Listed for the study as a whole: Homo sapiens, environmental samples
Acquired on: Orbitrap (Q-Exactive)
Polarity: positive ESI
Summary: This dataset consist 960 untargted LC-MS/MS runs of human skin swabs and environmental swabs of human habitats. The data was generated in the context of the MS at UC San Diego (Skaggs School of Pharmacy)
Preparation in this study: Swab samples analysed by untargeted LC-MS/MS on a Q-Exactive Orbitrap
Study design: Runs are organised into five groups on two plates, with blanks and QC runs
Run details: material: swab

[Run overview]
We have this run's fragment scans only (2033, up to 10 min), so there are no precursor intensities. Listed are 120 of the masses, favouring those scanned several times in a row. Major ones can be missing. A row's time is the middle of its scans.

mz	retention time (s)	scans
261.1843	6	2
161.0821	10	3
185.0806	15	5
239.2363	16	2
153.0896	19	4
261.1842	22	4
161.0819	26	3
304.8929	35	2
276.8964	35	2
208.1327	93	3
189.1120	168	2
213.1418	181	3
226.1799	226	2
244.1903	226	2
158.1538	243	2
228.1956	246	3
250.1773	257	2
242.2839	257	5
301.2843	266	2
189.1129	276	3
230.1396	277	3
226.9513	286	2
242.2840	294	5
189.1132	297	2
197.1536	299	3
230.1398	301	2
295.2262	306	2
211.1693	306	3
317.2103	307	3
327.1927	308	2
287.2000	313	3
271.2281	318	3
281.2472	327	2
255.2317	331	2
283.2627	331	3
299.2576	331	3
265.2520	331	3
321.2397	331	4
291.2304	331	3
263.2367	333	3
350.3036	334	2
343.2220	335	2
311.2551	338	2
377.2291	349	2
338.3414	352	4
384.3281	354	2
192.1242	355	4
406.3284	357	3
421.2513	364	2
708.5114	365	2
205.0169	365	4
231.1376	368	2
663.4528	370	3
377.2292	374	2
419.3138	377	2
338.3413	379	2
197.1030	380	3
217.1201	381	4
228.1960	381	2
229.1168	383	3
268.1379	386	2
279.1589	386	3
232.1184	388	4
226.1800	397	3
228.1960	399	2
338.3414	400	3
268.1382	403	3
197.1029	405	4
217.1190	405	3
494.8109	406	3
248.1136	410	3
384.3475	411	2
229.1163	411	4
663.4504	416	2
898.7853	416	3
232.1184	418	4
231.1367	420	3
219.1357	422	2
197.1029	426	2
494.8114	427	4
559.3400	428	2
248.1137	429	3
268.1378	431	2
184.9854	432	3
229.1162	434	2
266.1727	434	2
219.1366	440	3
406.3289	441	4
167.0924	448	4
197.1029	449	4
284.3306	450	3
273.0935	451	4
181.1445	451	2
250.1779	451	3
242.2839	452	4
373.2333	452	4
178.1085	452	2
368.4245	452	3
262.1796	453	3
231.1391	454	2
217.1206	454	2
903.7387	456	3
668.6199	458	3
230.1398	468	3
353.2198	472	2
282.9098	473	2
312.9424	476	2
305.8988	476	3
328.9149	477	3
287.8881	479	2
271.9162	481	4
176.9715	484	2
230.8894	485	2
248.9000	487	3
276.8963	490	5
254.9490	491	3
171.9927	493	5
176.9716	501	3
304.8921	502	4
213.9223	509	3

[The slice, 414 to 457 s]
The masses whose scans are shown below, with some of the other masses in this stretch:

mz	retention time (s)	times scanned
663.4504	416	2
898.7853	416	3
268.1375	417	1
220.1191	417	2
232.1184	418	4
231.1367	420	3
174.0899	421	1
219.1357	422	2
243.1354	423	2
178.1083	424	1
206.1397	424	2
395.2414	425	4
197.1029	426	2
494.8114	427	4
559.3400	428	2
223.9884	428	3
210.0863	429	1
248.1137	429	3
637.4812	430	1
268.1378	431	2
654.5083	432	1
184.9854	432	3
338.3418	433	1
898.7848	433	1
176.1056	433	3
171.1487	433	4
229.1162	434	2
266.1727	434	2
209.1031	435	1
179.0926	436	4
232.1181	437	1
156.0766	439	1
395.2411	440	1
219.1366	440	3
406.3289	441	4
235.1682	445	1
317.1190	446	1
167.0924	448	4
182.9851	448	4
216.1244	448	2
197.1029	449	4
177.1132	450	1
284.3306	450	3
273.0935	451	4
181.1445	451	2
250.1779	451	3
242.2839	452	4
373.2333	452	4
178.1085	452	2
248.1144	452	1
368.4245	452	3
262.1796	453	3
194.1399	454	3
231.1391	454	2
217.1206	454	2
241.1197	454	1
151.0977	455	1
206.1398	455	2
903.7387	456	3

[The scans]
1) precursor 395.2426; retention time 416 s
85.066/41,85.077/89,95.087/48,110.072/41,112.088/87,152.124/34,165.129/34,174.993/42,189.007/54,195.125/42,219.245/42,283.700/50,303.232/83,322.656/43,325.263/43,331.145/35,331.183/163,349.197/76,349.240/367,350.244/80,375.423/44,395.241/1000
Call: Tentative formulas, best first: C23H31N4O2+ 0.10. Losses from the precursor: CH2O2 to 349.240. Low-mass fragments fit 95.087 C7H11+, 85.077 C4H9N2+, 85.066 C5H9O+.

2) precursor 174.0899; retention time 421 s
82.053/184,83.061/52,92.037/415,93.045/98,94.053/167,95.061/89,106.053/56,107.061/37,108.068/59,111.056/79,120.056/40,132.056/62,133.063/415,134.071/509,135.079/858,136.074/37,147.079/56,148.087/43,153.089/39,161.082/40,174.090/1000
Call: Low-mass fragments fit 134.071 C7H8N3+, 132.056 C7H6N3+, 95.061 C5H7N2+.

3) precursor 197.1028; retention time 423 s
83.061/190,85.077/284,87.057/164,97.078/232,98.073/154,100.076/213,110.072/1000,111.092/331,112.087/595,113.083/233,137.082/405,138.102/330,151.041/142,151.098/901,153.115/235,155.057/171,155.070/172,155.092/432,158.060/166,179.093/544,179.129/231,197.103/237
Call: Likely formula C8H12N4O2 ([M+H]+, ion C8H13N4O2+).
Ranked candidates for C8H12N4O2 [M+H]+: 0.09 2-acetamido-3-(1H-imidazol-5-yl)propanamide, CC(=O)NC(Cc1cnc[nH]1)C(N)=O; 0.06 N-acetyl-2-amino-3-(1H-imidazol-5-yl)propanamide, CC(=O)NC(=O)C(N)Cc1cnc[nH]1; 0.03 CC(=N)NC(Cc1cnc[nH]1)C(=O)O (in silico); 0.82 other
Assigned peaks: m/z 83.061 C4H7N2+ (loss of C4H6N2O2); m/z 85.077 C4H9N2+ (loss of C4H4N2O2); m/z 87.057 C3H7N2O+ (loss of C5H6N2O); m/z 97.078 C5H9N2+ (loss of C3H4N2O2); m/z 100.076 C5H10NO+ (loss of C3H3N3O); m/z 110.072 C5H8N3+ (loss of C3H5NO2); m/z 111.092 C6H11N2+ (loss of C2H2N2O2); m/z 112.087 C5H10N3+ (loss of C3H3NO2); m/z 113.083 C4H9N4+ (loss of C4H4O2); m/z 137.082 C6H9N4+ (loss of C2H4O2); m/z 138.102 C7H12N3+ (loss of CHNO2); m/z 151.098 C7H11N4+ (loss of CH2O2); m/z 153.115 C7H13N4+ (loss of CO2); m/z 155.057 C5H7N4O2+ (loss of C3H6); m/z 155.070 C6H9N3O2+•; m/z 179.093 C8H11N4O+ (loss of H2O); m/z 197.103 C8H13N4O2+ precursor

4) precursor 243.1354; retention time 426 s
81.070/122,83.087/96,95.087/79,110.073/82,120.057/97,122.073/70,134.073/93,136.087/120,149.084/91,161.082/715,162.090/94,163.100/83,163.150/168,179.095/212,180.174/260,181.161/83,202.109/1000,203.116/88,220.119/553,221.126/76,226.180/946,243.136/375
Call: The ion is C12H15N6+. Another ion of the same compound would help confirm this.

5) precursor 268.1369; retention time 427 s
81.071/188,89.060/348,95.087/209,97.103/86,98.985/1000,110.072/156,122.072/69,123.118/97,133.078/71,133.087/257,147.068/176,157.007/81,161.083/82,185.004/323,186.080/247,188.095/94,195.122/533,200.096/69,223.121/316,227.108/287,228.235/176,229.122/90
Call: Low-mass fragments fit 123.118 C9H15+, 89.060 C4H9O2+. Commonly read as 89.060 (polyethylene glycol unit), though other structures fit.

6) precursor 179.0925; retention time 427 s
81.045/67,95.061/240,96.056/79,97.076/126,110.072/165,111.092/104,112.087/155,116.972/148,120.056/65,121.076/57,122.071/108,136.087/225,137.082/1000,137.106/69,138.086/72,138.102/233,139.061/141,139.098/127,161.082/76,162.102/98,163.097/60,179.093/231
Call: Ion formula probably C8H11N4O+. A better scan would help confirm this.
Assigned peaks: m/z 81.045 C4H5N2+ (loss of C4H6N2O); m/z 95.061 C5H7N2+ (loss of C3H4N2O); m/z 96.056 C4H6N3+ (loss of C4H5NO); m/z 97.076 C5H9N2+ (loss of C3H2N2O); m/z 110.072 C5H8N3+ (loss of C3H3NO); m/z 111.092 C6H11N2+ (loss of C2N2O); m/z 112.087 C5H10N3+ (loss of C3HNO); m/z 120.056 C6H6N3+ (loss of C2H5NO); m/z 121.076 C7H9N2+ (loss of CH2N2O); m/z 122.071 C6H8N3+ (loss of C2H3NO); m/z 136.087 C7H10N3+ (loss of HNCO); m/z 137.082 C6H9N4+ (loss of C2H2O); m/z 139.061 C5H7N4O+ (loss of C3H4); m/z 179.093 C8H11N4O+ precursor

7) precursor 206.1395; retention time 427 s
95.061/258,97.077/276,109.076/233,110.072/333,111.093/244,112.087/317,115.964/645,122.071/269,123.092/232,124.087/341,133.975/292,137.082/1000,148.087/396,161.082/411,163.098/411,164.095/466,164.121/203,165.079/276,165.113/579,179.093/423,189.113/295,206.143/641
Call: Losses from the precursor: NH3 to 189.113, C2H7N to 161.082. Low-mass fragments fit 124.087 C6H10N3+, 123.092 C7H11N2+, 122.071 C6H8N3+, 112.087 C5H10N3+, 110.072 C5H8N3+, 109.076 C6H9N2+, 97.077 C5H9N2+, 95.061 C5H7N2+. Commonly read as 110.072 (histidine immonium), though other structures fit.

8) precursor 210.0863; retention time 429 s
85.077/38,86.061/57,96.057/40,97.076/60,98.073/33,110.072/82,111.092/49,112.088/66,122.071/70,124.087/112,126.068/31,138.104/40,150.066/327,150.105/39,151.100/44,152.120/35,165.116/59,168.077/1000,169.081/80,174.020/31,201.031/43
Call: Ion formula probably C9H12N3O3+. The call may need more than this one scan.

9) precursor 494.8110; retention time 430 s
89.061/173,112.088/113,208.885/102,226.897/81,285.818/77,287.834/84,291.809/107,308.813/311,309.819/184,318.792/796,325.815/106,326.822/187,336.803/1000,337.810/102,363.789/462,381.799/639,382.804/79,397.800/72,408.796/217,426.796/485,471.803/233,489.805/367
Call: Likely inorganic or metal-containing ion.

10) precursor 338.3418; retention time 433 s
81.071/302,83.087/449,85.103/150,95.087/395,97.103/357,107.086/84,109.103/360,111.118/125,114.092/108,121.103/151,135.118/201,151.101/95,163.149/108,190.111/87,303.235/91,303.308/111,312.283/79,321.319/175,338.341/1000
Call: Low-mass fragments fit 135.118 C10H15+, 114.092 C6H12NO+, 111.118 C8H15+, 107.086 C8H11+, 81.071 C6H9+.

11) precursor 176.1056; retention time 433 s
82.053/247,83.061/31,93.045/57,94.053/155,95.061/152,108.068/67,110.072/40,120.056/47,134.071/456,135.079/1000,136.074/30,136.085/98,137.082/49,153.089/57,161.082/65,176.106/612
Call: Low-mass fragments fit 134.071 C7H8N3+.

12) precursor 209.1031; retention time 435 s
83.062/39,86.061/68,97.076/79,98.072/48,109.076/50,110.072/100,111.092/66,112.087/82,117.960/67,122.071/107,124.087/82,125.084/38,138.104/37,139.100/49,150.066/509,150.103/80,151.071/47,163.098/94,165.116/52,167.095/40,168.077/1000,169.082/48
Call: Ion formula probably C9H13N4O2+.

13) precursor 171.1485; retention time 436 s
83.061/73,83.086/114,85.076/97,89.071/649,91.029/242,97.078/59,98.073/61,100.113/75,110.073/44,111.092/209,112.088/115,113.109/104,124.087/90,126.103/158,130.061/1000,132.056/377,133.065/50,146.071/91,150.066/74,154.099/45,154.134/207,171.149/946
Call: Ion formula probably C9H19N2O+. A better scan would help confirm this.

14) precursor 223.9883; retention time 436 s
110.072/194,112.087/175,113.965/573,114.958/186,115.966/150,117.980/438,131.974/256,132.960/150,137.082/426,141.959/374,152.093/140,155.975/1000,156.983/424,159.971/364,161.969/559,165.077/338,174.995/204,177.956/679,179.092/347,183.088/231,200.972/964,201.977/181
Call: Likely inorganic or metal-containing ion.

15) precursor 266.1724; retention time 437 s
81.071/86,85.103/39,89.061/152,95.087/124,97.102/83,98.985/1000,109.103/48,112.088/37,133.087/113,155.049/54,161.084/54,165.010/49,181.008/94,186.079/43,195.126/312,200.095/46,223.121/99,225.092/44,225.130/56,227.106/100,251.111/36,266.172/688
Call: Low-mass fragments fit 133.087 C6H13O3+, 97.102 C7H13+, 81.071 C6H9+.

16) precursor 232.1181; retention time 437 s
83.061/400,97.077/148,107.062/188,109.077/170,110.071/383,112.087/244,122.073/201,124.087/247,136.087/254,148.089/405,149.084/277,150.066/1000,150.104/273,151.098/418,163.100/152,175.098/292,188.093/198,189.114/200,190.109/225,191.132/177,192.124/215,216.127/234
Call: Ion formula probably C11H14N5O+. Another ion of the same compound would help confirm this.
Assigned peaks: m/z 83.061 C4H7N2+ (loss of C7H7N3O); m/z 97.077 C5H9N2+ (loss of C6H5N3O); m/z 107.062 C6H7N2+ (loss of C5H7N3O); m/z 109.077 C6H9N2+ (loss of C5H5N3O); m/z 110.071 C5H8N3+ (loss of C6H6N2O); m/z 112.087 C5H10N3+ (loss of C6H4N2O); m/z 124.087 C6H10N3+ (loss of C5H4N2O); m/z 136.087 C7H10N3+ (loss of C4H4N2O); m/z 149.084 C9H11NO+•; m/z 150.066 C7H8N3O+ (loss of C4H6N2); m/z 151.098 C7H11N4+ (loss of C4H3NO); m/z 189.114 C10H13N4+ (loss of HNCO); m/z 190.109 C9H12N5+ (loss of C2H2O)

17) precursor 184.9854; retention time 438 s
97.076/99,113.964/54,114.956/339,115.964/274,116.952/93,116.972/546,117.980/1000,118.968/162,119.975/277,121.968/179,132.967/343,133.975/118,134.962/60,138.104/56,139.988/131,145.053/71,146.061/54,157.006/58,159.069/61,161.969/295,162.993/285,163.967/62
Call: Likely inorganic or metal-containing ion.

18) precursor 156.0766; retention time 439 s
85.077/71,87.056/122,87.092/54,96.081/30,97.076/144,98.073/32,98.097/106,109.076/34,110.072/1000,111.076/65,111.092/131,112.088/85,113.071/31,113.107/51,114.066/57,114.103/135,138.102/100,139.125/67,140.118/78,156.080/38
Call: [M+H]+ of C6H9N3O2; best candidate, uncertain: histidine, NC(Cc1c[nH]cn1)C(=O)O.
Ranked candidates for C6H9N3O2 [M+H]+: 0.54 histidine, NC(Cc1c[nH]cn1)C(=O)O; 0.46 other
Assigned peaks: m/z 85.077 C4H9N2+ (loss of C2HNO2); m/z 87.056 C3H7N2O+ (loss of C3H3NO); m/z 97.076 C5H9N2+ (loss of CHNO2); m/z 110.072 C5H8N3+ (loss of CH2O2); m/z 112.088 C5H10N3+ (loss of CO2); m/z 114.066 C4H8N3O+ (loss of C2H2O)

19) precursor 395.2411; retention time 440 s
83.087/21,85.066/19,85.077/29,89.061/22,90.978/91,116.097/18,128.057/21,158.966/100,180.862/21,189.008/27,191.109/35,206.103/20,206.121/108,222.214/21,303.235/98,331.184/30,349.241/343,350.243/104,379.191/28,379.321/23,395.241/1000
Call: Ion formula probably C20H36NaO6+. A better scan would help confirm this.

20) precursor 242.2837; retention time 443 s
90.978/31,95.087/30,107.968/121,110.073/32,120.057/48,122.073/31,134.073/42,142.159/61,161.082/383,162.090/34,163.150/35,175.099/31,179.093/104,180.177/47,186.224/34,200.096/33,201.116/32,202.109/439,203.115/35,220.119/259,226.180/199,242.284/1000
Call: Low-mass fragments fit 142.159 C9H20N+.

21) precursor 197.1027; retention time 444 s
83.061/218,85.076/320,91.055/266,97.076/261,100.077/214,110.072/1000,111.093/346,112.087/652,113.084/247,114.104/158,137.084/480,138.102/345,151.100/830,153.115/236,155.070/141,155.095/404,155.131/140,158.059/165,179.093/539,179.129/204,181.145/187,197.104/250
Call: Likely formula C8H12N4O2 ([M+H]+, ion C8H13N4O2+).
Ranked candidates for C8H12N4O2 [M+H]+: 0.09 2-acetamido-3-(1H-imidazol-5-yl)propanamide, CC(=O)NC(Cc1cnc[nH]1)C(N)=O; 0.06 N-acetyl-2-amino-3-(1H-imidazol-5-yl)propanamide, CC(=O)NC(=O)C(N)Cc1cnc[nH]1; 0.03 CC(=N)NC(Cc1cnc[nH]1)C(=O)O (in silico); 0.82 other
Assigned peaks: m/z 83.061 C4H7N2+ (loss of C4H6N2O2); m/z 85.076 C4H9N2+ (loss of C4H4N2O2); m/z 97.076 C5H9N2+ (loss of C3H4N2O2); m/z 100.077 C5H10NO+ (loss of C3H3N3O); m/z 110.072 C5H8N3+ (loss of C3H5NO2); m/z 111.093 C6H11N2+ (loss of C2H2N2O2); m/z 112.087 C5H10N3+ (loss of C3H3NO2); m/z 114.104 C5H12N3+ (loss of C3HNO2); m/z 138.102 C7H12N3+ (loss of CHNO2); m/z 153.115 C7H13N4+ (loss of CO2); m/z 155.070 C6H9N3O2+•; m/z 179.093 C8H11N4O+ (loss of H2O); m/z 197.104 C8H13N4O2+ precursor

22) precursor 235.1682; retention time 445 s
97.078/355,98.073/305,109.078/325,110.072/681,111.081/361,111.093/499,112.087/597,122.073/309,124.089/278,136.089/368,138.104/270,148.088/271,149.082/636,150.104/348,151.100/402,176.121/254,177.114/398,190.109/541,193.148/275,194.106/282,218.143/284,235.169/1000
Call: Losses from the precursor: NH3 to 218.143. Low-mass fragments fit 112.087 C5H10N3+, 110.072 C5H8N3+. Commonly read as 110.072 (histidine immonium), though other structures fit.

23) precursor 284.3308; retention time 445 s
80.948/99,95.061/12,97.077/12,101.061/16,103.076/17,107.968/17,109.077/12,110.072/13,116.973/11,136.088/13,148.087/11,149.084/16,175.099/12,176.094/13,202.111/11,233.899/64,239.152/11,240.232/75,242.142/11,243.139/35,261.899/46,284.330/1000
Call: Unknown.

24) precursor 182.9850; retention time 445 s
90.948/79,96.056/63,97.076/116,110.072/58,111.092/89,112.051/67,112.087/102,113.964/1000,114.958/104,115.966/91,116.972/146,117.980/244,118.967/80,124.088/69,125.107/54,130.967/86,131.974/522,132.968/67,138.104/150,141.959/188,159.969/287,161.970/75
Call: Likely inorganic or metal-containing ion.

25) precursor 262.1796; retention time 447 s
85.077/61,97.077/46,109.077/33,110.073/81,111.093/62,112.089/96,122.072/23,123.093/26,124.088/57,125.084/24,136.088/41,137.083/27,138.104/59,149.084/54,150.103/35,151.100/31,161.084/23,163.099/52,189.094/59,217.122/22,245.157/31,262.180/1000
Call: Losses from the precursor: C2H7N to 217.122. Low-mass fragments fit 97.077 C5H9N2+.

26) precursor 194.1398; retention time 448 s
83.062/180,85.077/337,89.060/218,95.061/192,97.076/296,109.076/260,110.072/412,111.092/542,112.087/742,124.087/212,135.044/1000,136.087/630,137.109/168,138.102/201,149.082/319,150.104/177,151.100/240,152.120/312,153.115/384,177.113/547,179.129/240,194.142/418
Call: Ion formula probably C9H16N5+. A better scan would help confirm this.
Assigned peaks: m/z 83.062 C4H7N2+ (loss of C5H9N3); m/z 85.077 C4H9N2+ (loss of C5H7N3); m/z 95.061 C5H7N2+ (loss of C4H9N3); m/z 97.076 C5H9N2+ (loss of C4H7N3); m/z 109.076 C6H9N2+ (loss of C3H7N3); m/z 110.072 C5H8N3+ (loss of C4H8N2); m/z 111.092 C6H11N2+ (loss of C3H5N3); m/z 112.087 C5H10N3+ (loss of C4H6N2); m/z 124.087 C6H10N3+ (loss of C3H6N2); m/z 136.087 C7H10N3+ (loss of C2H6N2); m/z 137.109 C8H13N2+ (loss of CH3N3); m/z 138.102 C7H12N3+ (loss of C2H4N2); m/z 149.082 C7H9N4+ (loss of C2H7N); m/z 151.100 C7H11N4+ (loss of C2H5N); m/z 153.115 C7H13N4+ (loss of C2H3N); m/z 194.142 C9H16N5+ precursor

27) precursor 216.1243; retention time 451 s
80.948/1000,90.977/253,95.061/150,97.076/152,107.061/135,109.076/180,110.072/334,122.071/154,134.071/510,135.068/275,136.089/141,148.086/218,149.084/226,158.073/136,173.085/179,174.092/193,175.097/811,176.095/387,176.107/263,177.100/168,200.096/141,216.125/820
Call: The ion is C11H14N5+. A better scan would help confirm this.

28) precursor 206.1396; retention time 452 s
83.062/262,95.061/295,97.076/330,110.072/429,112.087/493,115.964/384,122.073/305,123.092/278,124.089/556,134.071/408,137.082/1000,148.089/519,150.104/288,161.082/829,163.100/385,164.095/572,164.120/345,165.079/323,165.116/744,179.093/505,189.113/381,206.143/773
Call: Losses from the precursor: NH3 to 189.113, C2H7N to 161.082. Low-mass fragments fit 134.071 C7H8N3+, 123.092 C7H11N2+, 112.087 C5H10N3+, 110.072 C5H8N3+, 97.076 C5H9N2+, 95.061 C5H7N2+. Commonly read as 110.072 (histidine immonium), though other structures fit.

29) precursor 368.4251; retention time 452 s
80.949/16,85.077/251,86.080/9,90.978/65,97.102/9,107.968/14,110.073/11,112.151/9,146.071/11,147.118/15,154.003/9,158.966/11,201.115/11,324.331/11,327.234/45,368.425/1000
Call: Low-mass fragments fit 147.118 C11H15+, 85.077 C4H9N2+.

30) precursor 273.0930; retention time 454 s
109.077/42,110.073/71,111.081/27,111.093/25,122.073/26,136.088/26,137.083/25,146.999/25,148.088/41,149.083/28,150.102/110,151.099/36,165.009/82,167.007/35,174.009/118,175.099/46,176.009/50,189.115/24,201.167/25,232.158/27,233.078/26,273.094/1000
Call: Low-mass fragments fit 111.093 C6H11N2+, 109.077 C6H9N2+.

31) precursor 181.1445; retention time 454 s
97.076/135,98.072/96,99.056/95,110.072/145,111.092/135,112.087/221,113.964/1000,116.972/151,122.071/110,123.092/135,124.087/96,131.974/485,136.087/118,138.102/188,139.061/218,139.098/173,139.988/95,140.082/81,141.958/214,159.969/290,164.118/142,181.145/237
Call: Ion formula probably C9H17N4+. The call may need more than this one scan. Much of the strong signal is not assigned to this ion.

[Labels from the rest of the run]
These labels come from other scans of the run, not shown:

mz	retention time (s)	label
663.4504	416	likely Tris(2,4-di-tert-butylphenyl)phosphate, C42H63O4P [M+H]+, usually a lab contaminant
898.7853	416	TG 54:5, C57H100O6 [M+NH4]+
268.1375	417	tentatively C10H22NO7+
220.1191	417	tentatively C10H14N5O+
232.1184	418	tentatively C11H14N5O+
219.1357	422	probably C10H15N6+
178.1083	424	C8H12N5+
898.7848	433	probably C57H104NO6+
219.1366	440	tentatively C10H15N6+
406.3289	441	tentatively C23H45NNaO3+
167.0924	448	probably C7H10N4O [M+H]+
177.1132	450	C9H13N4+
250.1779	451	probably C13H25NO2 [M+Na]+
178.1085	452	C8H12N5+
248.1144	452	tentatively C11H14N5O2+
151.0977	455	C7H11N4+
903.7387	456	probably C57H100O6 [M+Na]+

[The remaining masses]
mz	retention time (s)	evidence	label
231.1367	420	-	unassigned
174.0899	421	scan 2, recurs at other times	unassigned (perhaps background, or a peak's tail)
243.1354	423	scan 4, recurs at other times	probably C12H15N6+ (perhaps background, or a peak's tail)
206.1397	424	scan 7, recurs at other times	unassigned (perhaps background, or a peak's tail)
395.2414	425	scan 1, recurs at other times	unassigned (perhaps background, or a peak's tail)
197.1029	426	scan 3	probably C8H12N4O2 [M+H]+
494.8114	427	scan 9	probably an inorganic or metal-containing ion
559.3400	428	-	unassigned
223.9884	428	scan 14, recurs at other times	probably an inorganic or metal-containing ion (perhaps background, or a peak's tail)
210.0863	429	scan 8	tentatively C9H12N3O3+
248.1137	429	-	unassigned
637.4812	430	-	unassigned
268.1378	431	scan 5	unassigned
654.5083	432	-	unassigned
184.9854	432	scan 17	probably an inorganic or metal-containing ion
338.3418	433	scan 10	unassigned
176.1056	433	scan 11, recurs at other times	unassigned (perhaps background, or a peak's tail)
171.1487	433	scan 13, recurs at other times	tentatively C9H19N2O+ (perhaps background, or a peak's tail)
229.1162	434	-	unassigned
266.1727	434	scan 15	unassigned
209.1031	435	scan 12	tentatively C9H13N4O2+
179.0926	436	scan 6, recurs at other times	tentatively C8H11N4O+ (perhaps background, or a peak's tail)
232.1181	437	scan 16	tentatively C11H14N5O+
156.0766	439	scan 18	tentatively histidine, C6H9N3O2 [M+H]+
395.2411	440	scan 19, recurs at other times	tentatively C20H36NaO6+ (perhaps background, or a peak's tail)
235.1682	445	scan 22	unassigned
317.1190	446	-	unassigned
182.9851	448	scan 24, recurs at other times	probably an inorganic or metal-containing ion (perhaps background, or a peak's tail)
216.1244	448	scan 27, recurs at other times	probably C11H14N5+ (perhaps background, or a peak's tail)
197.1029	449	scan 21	probably C8H12N4O2 [M+H]+
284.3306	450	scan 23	unassigned
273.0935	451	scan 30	unassigned
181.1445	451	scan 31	tentatively C9H17N4+ (the spectrum may be mixed)
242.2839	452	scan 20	unassigned
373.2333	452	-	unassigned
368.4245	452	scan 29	unassigned
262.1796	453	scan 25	unassigned
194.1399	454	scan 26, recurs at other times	tentatively C9H16N5+ (perhaps background, or a peak's tail)
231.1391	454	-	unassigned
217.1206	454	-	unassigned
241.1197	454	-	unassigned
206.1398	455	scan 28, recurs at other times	unassigned (perhaps background, or a peak's tail)